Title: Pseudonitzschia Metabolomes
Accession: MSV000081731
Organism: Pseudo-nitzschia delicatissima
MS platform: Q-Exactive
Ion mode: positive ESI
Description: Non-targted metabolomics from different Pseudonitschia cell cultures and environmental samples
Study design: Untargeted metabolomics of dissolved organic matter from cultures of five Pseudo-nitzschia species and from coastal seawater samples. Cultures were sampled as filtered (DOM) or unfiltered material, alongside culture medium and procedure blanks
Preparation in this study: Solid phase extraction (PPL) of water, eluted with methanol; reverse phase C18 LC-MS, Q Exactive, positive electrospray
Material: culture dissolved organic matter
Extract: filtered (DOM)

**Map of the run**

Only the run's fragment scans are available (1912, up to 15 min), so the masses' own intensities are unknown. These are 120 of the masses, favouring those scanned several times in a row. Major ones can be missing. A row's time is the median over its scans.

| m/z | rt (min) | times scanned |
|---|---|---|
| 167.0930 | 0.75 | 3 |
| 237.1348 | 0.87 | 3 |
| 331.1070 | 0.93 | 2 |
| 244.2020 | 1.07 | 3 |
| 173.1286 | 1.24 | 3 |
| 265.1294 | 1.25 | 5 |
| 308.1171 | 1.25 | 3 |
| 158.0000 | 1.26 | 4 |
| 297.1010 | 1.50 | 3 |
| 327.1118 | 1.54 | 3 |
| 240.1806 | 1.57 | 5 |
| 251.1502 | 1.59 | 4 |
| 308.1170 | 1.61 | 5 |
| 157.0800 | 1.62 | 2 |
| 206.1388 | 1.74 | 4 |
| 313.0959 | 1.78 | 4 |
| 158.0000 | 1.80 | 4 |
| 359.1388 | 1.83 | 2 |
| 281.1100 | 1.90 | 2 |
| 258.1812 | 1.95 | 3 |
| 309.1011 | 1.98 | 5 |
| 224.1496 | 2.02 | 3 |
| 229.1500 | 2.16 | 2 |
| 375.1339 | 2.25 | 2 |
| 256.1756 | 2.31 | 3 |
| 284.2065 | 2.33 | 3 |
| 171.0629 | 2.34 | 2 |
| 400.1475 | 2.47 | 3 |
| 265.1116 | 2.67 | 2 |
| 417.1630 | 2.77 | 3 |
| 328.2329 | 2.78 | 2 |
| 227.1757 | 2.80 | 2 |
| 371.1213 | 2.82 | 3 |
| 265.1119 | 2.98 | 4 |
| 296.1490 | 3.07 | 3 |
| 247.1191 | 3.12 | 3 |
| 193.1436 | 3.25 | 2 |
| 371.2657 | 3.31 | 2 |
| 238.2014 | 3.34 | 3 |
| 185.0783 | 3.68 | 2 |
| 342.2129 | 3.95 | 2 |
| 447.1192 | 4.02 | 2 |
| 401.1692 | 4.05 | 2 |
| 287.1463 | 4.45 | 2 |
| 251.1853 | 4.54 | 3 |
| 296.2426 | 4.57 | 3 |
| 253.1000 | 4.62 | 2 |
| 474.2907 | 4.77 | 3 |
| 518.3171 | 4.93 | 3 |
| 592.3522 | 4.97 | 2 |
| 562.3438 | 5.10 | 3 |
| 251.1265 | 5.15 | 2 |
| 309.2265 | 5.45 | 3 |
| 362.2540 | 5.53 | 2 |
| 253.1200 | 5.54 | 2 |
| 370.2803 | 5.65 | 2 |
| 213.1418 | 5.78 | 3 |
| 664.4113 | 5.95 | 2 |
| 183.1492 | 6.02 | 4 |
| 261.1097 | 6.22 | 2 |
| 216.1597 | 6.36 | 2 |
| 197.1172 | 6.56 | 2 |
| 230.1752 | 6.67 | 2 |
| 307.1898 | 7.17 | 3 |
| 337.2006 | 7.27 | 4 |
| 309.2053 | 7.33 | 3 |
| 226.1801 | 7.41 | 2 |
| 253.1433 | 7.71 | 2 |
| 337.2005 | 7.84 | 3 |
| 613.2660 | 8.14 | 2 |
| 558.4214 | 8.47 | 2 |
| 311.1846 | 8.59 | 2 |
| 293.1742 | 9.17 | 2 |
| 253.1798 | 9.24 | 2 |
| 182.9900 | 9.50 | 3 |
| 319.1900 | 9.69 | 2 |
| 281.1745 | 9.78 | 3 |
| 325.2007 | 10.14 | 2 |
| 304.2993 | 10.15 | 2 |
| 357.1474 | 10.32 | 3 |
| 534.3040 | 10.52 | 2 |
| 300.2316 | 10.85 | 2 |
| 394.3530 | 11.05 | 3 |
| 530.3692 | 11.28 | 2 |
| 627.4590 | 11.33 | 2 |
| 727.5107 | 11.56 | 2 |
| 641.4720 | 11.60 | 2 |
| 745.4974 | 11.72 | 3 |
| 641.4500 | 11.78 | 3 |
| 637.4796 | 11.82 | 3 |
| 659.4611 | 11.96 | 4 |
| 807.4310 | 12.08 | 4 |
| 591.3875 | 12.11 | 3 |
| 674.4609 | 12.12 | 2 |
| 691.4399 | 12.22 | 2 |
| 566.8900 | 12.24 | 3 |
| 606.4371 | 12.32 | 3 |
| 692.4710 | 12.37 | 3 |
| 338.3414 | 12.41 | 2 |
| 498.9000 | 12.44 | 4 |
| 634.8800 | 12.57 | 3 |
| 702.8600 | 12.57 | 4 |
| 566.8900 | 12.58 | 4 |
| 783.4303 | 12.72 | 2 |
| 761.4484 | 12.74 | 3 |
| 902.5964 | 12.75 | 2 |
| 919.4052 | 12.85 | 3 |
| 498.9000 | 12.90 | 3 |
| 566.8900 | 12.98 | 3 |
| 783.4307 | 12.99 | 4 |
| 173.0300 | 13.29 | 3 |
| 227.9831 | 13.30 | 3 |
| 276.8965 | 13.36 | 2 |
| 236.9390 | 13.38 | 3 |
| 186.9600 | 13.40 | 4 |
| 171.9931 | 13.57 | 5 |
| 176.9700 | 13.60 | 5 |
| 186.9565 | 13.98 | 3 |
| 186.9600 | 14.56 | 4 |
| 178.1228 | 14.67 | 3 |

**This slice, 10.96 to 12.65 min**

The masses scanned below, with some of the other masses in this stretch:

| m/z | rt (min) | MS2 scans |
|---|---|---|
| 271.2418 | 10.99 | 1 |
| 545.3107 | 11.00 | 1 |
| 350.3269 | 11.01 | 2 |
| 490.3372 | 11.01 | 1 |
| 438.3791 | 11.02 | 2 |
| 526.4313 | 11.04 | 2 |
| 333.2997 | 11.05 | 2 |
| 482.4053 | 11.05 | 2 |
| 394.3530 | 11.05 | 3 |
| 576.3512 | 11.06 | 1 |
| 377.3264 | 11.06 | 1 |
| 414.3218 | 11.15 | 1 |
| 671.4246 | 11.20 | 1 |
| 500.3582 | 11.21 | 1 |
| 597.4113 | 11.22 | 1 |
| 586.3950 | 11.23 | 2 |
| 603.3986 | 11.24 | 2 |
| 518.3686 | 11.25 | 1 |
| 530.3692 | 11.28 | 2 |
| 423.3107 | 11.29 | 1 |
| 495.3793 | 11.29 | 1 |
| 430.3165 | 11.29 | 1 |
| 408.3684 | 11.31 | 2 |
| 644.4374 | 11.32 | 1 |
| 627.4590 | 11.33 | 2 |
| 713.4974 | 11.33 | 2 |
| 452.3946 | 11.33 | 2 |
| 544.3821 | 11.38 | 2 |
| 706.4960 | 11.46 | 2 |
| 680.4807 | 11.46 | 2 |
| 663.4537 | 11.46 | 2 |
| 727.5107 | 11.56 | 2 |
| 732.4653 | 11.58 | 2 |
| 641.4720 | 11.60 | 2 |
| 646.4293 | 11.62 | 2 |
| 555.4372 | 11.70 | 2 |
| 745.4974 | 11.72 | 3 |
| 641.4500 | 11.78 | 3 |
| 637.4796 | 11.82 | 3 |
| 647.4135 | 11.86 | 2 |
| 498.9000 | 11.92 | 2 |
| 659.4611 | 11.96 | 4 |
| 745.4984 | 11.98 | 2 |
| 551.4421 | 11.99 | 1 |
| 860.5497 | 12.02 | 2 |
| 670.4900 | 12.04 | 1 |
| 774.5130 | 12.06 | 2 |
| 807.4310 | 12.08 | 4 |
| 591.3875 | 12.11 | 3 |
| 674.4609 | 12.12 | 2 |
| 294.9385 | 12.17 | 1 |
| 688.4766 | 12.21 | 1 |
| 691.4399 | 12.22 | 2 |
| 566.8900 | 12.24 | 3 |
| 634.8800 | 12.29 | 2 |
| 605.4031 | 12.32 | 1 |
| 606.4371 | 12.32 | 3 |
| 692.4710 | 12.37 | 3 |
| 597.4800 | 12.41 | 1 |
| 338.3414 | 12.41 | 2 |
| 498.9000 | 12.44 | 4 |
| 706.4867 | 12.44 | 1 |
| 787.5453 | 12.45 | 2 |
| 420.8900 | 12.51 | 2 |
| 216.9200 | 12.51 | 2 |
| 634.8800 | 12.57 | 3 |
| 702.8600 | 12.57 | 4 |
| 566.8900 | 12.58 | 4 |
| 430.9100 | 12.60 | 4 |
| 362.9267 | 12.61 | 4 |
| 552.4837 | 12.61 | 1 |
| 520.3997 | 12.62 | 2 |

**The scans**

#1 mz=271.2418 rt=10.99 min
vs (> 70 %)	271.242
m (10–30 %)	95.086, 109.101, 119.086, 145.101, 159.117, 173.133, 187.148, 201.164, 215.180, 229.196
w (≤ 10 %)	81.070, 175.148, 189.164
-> The ion is C20H31+.
Peak formulas, by exact mass:
81.070 C6H9+
95.086 C7H11+
109.101 C8H13+
119.086 C9H11+
145.101 C11H13+
159.117 C12H15+
173.133 C13H17+
175.148 C13H19+
187.148 C14H19+
189.164 C14H21+
201.164 C15H21+
215.180 C16H23+
229.196 C17H25+
271.242 precursor

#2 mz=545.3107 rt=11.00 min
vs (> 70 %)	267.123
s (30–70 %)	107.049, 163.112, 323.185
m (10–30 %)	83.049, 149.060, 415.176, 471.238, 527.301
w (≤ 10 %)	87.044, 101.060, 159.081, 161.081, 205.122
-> The ion is C31H45O8+. Likely class: Benzene and substituted derivatives.
Peak formulas, by exact mass:
83.049 C5H7O+
87.044 C4H7O2+
101.060 C5H9O2+
107.049 C7H7O+
149.060 C9H9O2+
159.081 C11H11O+
161.081 C7H13O4+
163.112 C11H15O+
267.123 C14H19O5+
323.185 C18H27O5+
415.176 C23H27O7+
471.238 C27H35O7+
527.301 C31H43O7+

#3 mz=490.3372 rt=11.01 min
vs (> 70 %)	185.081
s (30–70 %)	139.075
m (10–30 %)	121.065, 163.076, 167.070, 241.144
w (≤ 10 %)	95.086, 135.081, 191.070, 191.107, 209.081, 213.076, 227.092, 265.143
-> C25H48NO8+; most likely C25H44O8 as [M+NH4]+. No structure assigned. Likely class: Carboxylic acids and derivatives.
Peak formulas, by exact mass:
95.086 C7H11+
121.065 C8H9O+
139.075 C8H11O2+
163.076 C10H11O2+
167.070 C9H11O3+
185.081 C9H13O4+
209.081 C11H13O4+
213.076 C10H13O5+
227.092 C11H15O5+
241.144 C13H21O4+
265.143 C15H21O4+

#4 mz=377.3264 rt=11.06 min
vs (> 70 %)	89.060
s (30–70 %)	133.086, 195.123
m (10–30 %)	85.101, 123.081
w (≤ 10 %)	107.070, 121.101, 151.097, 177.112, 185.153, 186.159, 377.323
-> The ion is C21H45O5+. Likely class: Organooxygen compounds.
Peak formulas, by exact mass:
85.101 C6H13+
107.070 C4H11O3+
123.081 C8H11O+
151.097 C6H15O4+
195.123 C8H19O5+
377.323 precursor

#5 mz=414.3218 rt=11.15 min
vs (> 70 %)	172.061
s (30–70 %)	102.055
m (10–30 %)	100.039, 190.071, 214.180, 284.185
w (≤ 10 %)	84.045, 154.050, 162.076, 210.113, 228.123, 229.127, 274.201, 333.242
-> C23H44NO5+; most likely C23H43NO5 as [M+H]+. No structure assigned.
Peak formulas, by exact mass:
84.045 C4H6NO+
100.039 C4H6NO2+
102.055 C4H8NO2+
154.050 C7H8NO3+
162.076 C6H12NO4+
172.061 C7H10NO4+
190.071 C7H12NO5+
210.113 C11H16NO3+
214.180 C12H24NO2+
228.123 C11H18NO4+
274.201 C14H28NO4+
284.185 C15H26NO4+
333.242 C21H33O3+

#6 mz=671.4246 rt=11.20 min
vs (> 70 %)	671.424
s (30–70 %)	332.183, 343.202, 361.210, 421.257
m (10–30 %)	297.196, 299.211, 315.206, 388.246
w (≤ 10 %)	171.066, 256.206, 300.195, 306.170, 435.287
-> Candidate ion formulas, none certain: C36H60N2NaO8+ 0.15.

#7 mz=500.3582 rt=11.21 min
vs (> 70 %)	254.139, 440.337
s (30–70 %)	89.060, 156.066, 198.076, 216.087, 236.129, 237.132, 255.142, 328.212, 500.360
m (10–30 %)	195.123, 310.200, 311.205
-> The ion is C27H50NO7+. Likely class: Carboxylic acids and derivatives.
Peak formulas, by exact mass:
156.066 C7H10NO3+
195.123 C8H19O5+
198.076 C9H12NO4+
216.087 C9H14NO5+
236.129 C13H18NO3+
237.132 C10H21O6+
254.139 C13H20NO4+
328.212 C17H30NO5+
440.337 C25H46NO5+
500.360 precursor

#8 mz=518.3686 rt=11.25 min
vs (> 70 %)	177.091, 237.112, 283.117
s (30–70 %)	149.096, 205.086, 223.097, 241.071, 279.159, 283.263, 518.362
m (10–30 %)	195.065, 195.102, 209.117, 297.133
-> C27H52NO8+; most likely C27H48O8 as [M+NH4]+. No structure assigned.
Peak formulas, by exact mass:
149.096 C10H13O+
177.091 C11H13O2+
195.065 C10H11O4+
195.102 C11H15O3+
205.086 C12H13O3+
209.117 C12H17O3+
223.097 C12H15O4+
237.112 C13H17O4+
241.071 C11H13O6+
279.159 C16H23O4+
283.117 C14H19O6+
283.263 C18H35O2+

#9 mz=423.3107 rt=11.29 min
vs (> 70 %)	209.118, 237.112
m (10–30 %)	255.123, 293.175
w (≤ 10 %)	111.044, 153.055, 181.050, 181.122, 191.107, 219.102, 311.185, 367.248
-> C25H43O5+; most likely C25H42O5 as [M+H]+. No structure assigned.
Peak formulas, by exact mass:
153.055 C8H9O3+
181.050 C9H9O4+
191.107 C12H15O2+
209.118 C12H17O3+
237.112 C13H17O4+
255.123 C13H19O5+
293.175 C17H25O4+
311.185 C17H27O5+
367.248 C21H35O5+

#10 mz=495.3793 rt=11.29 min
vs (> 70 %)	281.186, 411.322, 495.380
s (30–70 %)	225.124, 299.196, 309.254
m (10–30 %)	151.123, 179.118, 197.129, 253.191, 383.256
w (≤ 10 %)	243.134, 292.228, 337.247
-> The ion is C28H51N2O5+. Likely class: Carboxylic acids and derivatives.
Peak formulas, by exact mass:
151.123 C9H15N2+
179.118 C10H15N2O+
197.129 C10H17N2O2+
225.124 C11H17N2O3+
243.134 C11H19N2O4+
253.191 C14H25N2O2+
281.186 C15H25N2O3+
292.228 C18H30NO2+
299.196 C15H27N2O4+
309.254 C18H33N2O2+
383.256 C20H35N2O5+
411.322 C23H43N2O4+
495.380 precursor

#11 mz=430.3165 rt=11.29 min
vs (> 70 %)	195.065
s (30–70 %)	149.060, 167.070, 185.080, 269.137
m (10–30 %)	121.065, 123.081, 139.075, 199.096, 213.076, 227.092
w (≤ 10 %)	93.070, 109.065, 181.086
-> C23H44NO6+; most likely C23H40O6 as [M+NH4]+. No structure assigned.
Peak formulas, by exact mass:
93.070 C7H9+
109.065 C7H9O+
121.065 C8H9O+
123.081 C8H11O+
139.075 C8H11O2+
149.060 C9H9O2+
167.070 C9H11O3+
181.086 C10H13O3+
185.080 C9H13O4+
195.065 C10H11O4+
199.096 C10H15O4+
213.076 C10H13O5+
227.092 C11H15O5+

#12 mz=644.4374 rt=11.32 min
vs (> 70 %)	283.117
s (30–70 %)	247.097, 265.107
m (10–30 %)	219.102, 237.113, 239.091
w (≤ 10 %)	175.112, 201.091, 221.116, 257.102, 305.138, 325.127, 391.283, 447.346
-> Best ion formula, uncertain: C34H62NO10+.
Peak formulas, by exact mass:
201.091 C13H13O2+
219.102 C13H15O3+
237.113 C13H17O4+
239.091 C12H15O5+
247.097 C14H15O4+
265.107 C14H17O5+
283.117 C14H19O6+

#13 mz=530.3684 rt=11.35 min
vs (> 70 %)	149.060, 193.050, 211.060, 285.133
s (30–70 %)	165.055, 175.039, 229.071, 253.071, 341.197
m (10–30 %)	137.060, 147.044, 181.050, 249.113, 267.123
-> C28H52NO8+; most likely C28H48O8 as [M+NH4]+. No structure assigned. Likely class: Carboxylic acids and derivatives.
Peak formulas, by exact mass:
137.060 C8H9O2+
147.044 C9H7O2+
149.060 C9H9O2+
165.055 C9H9O3+
175.039 C10H7O3+
181.050 C9H9O4+
193.050 C10H9O4+
211.060 C10H11O5+
229.071 C10H13O6+
249.113 C14H17O4+
253.071 C12H13O6+
267.123 C14H19O5+
285.133 C14H21O6+
341.197 C18H29O6+

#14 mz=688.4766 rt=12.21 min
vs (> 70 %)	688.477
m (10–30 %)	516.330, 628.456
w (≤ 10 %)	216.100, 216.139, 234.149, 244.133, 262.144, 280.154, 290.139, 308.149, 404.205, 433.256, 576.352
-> Neutral losses: C2H4O2 to 628.456. Candidate ion formulas, none certain: C33H71NO11P+ 0.19; C38H67NNaO8+ 0.12.

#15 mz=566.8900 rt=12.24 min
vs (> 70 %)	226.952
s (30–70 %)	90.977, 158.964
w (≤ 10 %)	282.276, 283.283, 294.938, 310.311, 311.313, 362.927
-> Reads as salt cluster ion.

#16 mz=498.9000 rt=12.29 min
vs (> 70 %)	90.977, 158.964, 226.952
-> Reads as salt cluster ion.

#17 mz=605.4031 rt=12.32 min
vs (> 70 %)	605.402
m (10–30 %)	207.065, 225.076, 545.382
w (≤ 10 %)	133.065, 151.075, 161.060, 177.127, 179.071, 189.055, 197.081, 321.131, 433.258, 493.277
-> Best ion formula, uncertain: C33H58NaO8+.
Peak formulas, by exact mass:
133.065 C9H9O+
151.075 C9H11O2+
161.060 C10H9O2+
177.127 C12H17O+
179.071 C10H11O3+
189.055 C11H9O3+
197.081 C10H13O4+
207.065 C11H11O4+
225.076 C11H13O5+
321.131 C15H22NaO6+
433.258 C23H38NaO6+
493.277 C25H42NaO8+
545.382 C31H54NaO6+
605.402 precursor

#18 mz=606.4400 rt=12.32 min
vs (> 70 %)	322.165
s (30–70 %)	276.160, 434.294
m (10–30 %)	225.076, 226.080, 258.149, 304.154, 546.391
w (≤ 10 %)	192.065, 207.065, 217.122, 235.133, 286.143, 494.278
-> Candidate ion formulas, none certain: C32H64NO7S+ 0.25.

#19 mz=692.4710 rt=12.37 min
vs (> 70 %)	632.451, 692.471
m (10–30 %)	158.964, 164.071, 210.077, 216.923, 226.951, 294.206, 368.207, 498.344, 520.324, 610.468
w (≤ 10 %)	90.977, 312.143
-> Best ion formula, uncertain: C37H67NNaO9+. A better scan would help confirm this.
Peak formulas, by exact mass:
164.071 C9H10NO2+
210.077 C10H12NO4+
294.206 C17H28NO3+
312.143 C13H23NNaO6+
368.207 C19H30NO6+
498.344 C27H48NO7+
520.324 C27H47NNaO7+
632.451 C35H63NNaO7+
692.471 precursor

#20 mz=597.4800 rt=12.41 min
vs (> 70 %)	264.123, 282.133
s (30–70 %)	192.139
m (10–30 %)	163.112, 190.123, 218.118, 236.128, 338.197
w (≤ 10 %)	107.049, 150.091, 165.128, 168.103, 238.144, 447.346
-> Fragments with one fitting formula: 165.128 C11H17O+, 163.112 C11H15O+, 150.091 C9H12NO+.

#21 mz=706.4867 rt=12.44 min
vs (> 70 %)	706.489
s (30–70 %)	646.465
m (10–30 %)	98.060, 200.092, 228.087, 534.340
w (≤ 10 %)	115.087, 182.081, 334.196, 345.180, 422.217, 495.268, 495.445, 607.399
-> Neutral losses: C2H4O2 to 646.465. Fragments with one fitting formula: 115.087 C5H11N2O+, 98.060 C5H8NO+.

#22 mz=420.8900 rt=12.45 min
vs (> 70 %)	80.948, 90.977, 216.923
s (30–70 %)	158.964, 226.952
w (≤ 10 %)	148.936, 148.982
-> Reads as inorganic or metal-containing ion.

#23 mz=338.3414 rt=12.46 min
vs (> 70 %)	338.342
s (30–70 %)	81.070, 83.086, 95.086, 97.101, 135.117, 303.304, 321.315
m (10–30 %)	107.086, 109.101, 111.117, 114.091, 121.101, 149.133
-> C22H44NO+; most likely C22H43NO as [M+H]+. No structure assigned. Likely class: Fatty Acyls.
Peak formulas, by exact mass:
81.070 C6H9+
83.086 C6H11+
95.086 C7H11+
97.101 C7H13+
107.086 C8H11+
109.101 C8H13+
111.117 C8H15+
114.091 C6H12NO+
121.101 C9H13+
135.117 C10H15+
149.133 C11H17+
303.304 C22H39+
321.315 C22H41O+
338.342 precursor

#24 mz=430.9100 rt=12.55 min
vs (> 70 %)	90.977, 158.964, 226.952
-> Reads as salt cluster ion.

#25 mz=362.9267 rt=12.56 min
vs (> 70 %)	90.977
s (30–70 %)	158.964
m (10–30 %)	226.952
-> Reads as salt cluster ion.

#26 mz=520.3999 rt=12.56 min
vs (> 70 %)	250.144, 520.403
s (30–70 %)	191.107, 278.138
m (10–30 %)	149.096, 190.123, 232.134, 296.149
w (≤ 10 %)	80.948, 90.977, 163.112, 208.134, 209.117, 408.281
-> Candidate ion formulas, none certain: C31H54NO5+ 0.88. Assuming C31H54NO5+: fragment formulas: 296.149 C15H22NO5+, 278.138 C15H20NO4+, 250.144 C14H20NO3+, 232.134 C14H18NO2+, 209.117 C12H17O3+, 208.134 C12H18NO2+, 191.107 C12H15O2+, 190.123 C12H16NO+, 163.112 C11H15O+, 149.096 C10H13O+.

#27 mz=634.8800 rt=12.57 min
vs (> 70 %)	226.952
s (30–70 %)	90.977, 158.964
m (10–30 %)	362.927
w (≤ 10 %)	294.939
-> Reads as salt cluster ion.

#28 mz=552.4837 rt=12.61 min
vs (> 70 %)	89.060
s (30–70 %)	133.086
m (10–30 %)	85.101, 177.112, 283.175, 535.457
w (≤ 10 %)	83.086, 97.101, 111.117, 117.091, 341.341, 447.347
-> Tentatively CCCCCCCCCCCCCCCCCCOCCOCCOCCOCCOCCOCCO or a related isomer (C30H62O7, [M+NH4]+). Likely class: Organooxygen compounds.
Peak formulas, by exact mass:
83.086 C6H11+
85.101 C6H13+
97.101 C7H13+
117.091 C6H13O2+
283.175 C12H27O7+
535.457 C30H63O7+

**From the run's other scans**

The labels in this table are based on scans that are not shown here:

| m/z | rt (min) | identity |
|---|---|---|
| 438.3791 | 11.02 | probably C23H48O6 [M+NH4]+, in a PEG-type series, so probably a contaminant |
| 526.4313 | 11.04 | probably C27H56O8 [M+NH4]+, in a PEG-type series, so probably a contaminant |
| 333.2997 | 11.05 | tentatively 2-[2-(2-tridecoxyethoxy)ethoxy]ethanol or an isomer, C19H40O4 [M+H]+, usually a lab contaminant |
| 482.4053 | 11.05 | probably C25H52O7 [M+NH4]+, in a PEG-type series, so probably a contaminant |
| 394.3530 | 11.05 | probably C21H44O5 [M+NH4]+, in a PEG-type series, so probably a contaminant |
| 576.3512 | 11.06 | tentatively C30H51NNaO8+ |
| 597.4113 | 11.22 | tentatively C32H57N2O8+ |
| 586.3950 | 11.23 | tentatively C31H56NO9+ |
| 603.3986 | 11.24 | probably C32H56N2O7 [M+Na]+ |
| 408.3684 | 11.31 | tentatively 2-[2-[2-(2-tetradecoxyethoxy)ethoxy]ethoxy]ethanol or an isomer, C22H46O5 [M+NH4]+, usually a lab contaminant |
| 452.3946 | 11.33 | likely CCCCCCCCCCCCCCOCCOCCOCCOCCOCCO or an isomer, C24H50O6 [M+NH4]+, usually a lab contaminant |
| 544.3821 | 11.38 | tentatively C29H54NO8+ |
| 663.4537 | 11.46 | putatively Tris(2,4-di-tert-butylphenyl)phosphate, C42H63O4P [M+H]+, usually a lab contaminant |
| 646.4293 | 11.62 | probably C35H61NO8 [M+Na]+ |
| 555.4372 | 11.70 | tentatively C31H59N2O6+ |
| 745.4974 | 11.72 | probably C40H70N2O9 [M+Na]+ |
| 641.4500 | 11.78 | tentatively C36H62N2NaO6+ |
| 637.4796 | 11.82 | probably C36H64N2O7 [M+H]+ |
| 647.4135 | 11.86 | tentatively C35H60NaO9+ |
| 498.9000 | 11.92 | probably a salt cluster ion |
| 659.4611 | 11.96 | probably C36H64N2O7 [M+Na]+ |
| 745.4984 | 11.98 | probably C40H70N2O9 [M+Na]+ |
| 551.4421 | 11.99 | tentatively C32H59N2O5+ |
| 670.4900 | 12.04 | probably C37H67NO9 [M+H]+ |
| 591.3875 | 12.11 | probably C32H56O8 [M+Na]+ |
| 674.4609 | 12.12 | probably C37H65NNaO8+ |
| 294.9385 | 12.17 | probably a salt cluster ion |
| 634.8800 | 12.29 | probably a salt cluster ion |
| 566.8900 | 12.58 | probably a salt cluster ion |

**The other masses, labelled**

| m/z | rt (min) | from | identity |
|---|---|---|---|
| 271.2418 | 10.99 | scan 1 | C20H31+ |
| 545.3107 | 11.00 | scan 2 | C31H45O8+ |
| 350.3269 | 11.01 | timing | probably [M+NH4]+ of the molecule that gives 333.2997 (tentatively 2-[2-(2-tridecoxyethoxy)ethoxy]ethanol or an isomer), usually a lab contaminant |
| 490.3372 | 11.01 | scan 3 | probably C25H44O8 [M+NH4]+ |
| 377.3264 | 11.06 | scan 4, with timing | probably [M+H]+ of the molecule that gives 394.3530 (C21H44O5), in a PEG-type series, so probably a contaminant |
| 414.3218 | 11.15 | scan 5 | probably C23H43NO5 [M+H]+ |
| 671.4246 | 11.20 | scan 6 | unknown |
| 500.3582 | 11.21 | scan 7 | C27H50NO7+ |
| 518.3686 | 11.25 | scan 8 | probably C27H48O8 [M+NH4]+ |
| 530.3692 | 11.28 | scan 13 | probably C28H48O8 [M+NH4]+ |
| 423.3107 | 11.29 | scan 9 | probably C25H42O5 [M+H]+ |
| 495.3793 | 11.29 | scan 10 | C28H51N2O5+ |
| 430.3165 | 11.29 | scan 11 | probably C23H40O6 [M+NH4]+ |
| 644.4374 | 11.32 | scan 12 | tentatively C34H62NO10+ |
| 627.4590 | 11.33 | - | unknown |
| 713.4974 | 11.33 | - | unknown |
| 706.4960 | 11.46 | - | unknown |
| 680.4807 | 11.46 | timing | probably [M+NH4]+ of the molecule that gives 663.4537 (putatively Tris(2,4-di-tert-butylphenyl)phosphate), usually a lab contaminant |
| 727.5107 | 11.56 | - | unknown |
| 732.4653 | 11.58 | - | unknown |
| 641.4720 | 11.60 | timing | probably [M+NH4]+ of the molecule that gives 646.4293 (C35H61NO8) |
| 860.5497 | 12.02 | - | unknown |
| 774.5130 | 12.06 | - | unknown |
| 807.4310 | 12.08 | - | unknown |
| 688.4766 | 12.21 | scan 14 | unknown |
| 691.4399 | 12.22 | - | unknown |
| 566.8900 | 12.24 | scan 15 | probably a salt cluster ion |
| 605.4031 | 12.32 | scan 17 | tentatively C33H58NaO8+ |
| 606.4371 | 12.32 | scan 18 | unknown |
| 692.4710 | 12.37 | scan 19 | tentatively C37H67NNaO9+ |
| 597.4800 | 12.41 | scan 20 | unknown |
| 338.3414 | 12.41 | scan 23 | probably C22H43NO [M+H]+ |
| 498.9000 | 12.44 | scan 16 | probably a salt cluster ion |
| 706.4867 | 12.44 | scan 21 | unknown |
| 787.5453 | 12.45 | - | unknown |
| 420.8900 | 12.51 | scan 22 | probably an inorganic or metal-containing ion |
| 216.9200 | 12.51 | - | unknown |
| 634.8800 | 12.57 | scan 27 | probably a salt cluster ion |
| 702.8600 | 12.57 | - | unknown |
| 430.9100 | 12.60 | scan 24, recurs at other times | probably a salt cluster ion (perhaps background, or a peak's tail) |
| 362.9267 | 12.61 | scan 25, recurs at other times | probably a salt cluster ion (perhaps background, or a peak's tail) |
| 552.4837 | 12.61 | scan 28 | tentatively CCCCCCCCCCCCCCCCCCOCCOCCOCCOCCOCCOCCO or an isomer, C30H62O7 [M+NH4]+, usually a lab contaminant |
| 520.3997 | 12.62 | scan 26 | unknown |

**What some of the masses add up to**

- At 11.05 min, 2 masses probably come from one molecule, tentatively 2-[2-(2-tridecoxyethoxy)ethoxy]ethanol or an isomer (C19H40O4), usually a lab contaminant: 333.2997 [M+H]+ and 350.3269 [M+NH4]+.
- At 11.05 min, 2 masses probably come from one molecule, C21H44O5, in a PEG-type series, so probably a contaminant: 394.3530 [M+NH4]+ and 377.3264 [M+H]+.
- At 11.46 min, 2 masses probably come from one molecule, putatively Tris(2,4-di-tert-butylphenyl)phosphate (C42H63O4P), usually a lab contaminant: 663.4537 [M+H]+ and 680.4807 [M+NH4]+.
- At 11.62 min, 2 masses probably come from one molecule, C35H61NO8: 646.4293 [M+Na]+ and 641.4720 [M+NH4]+.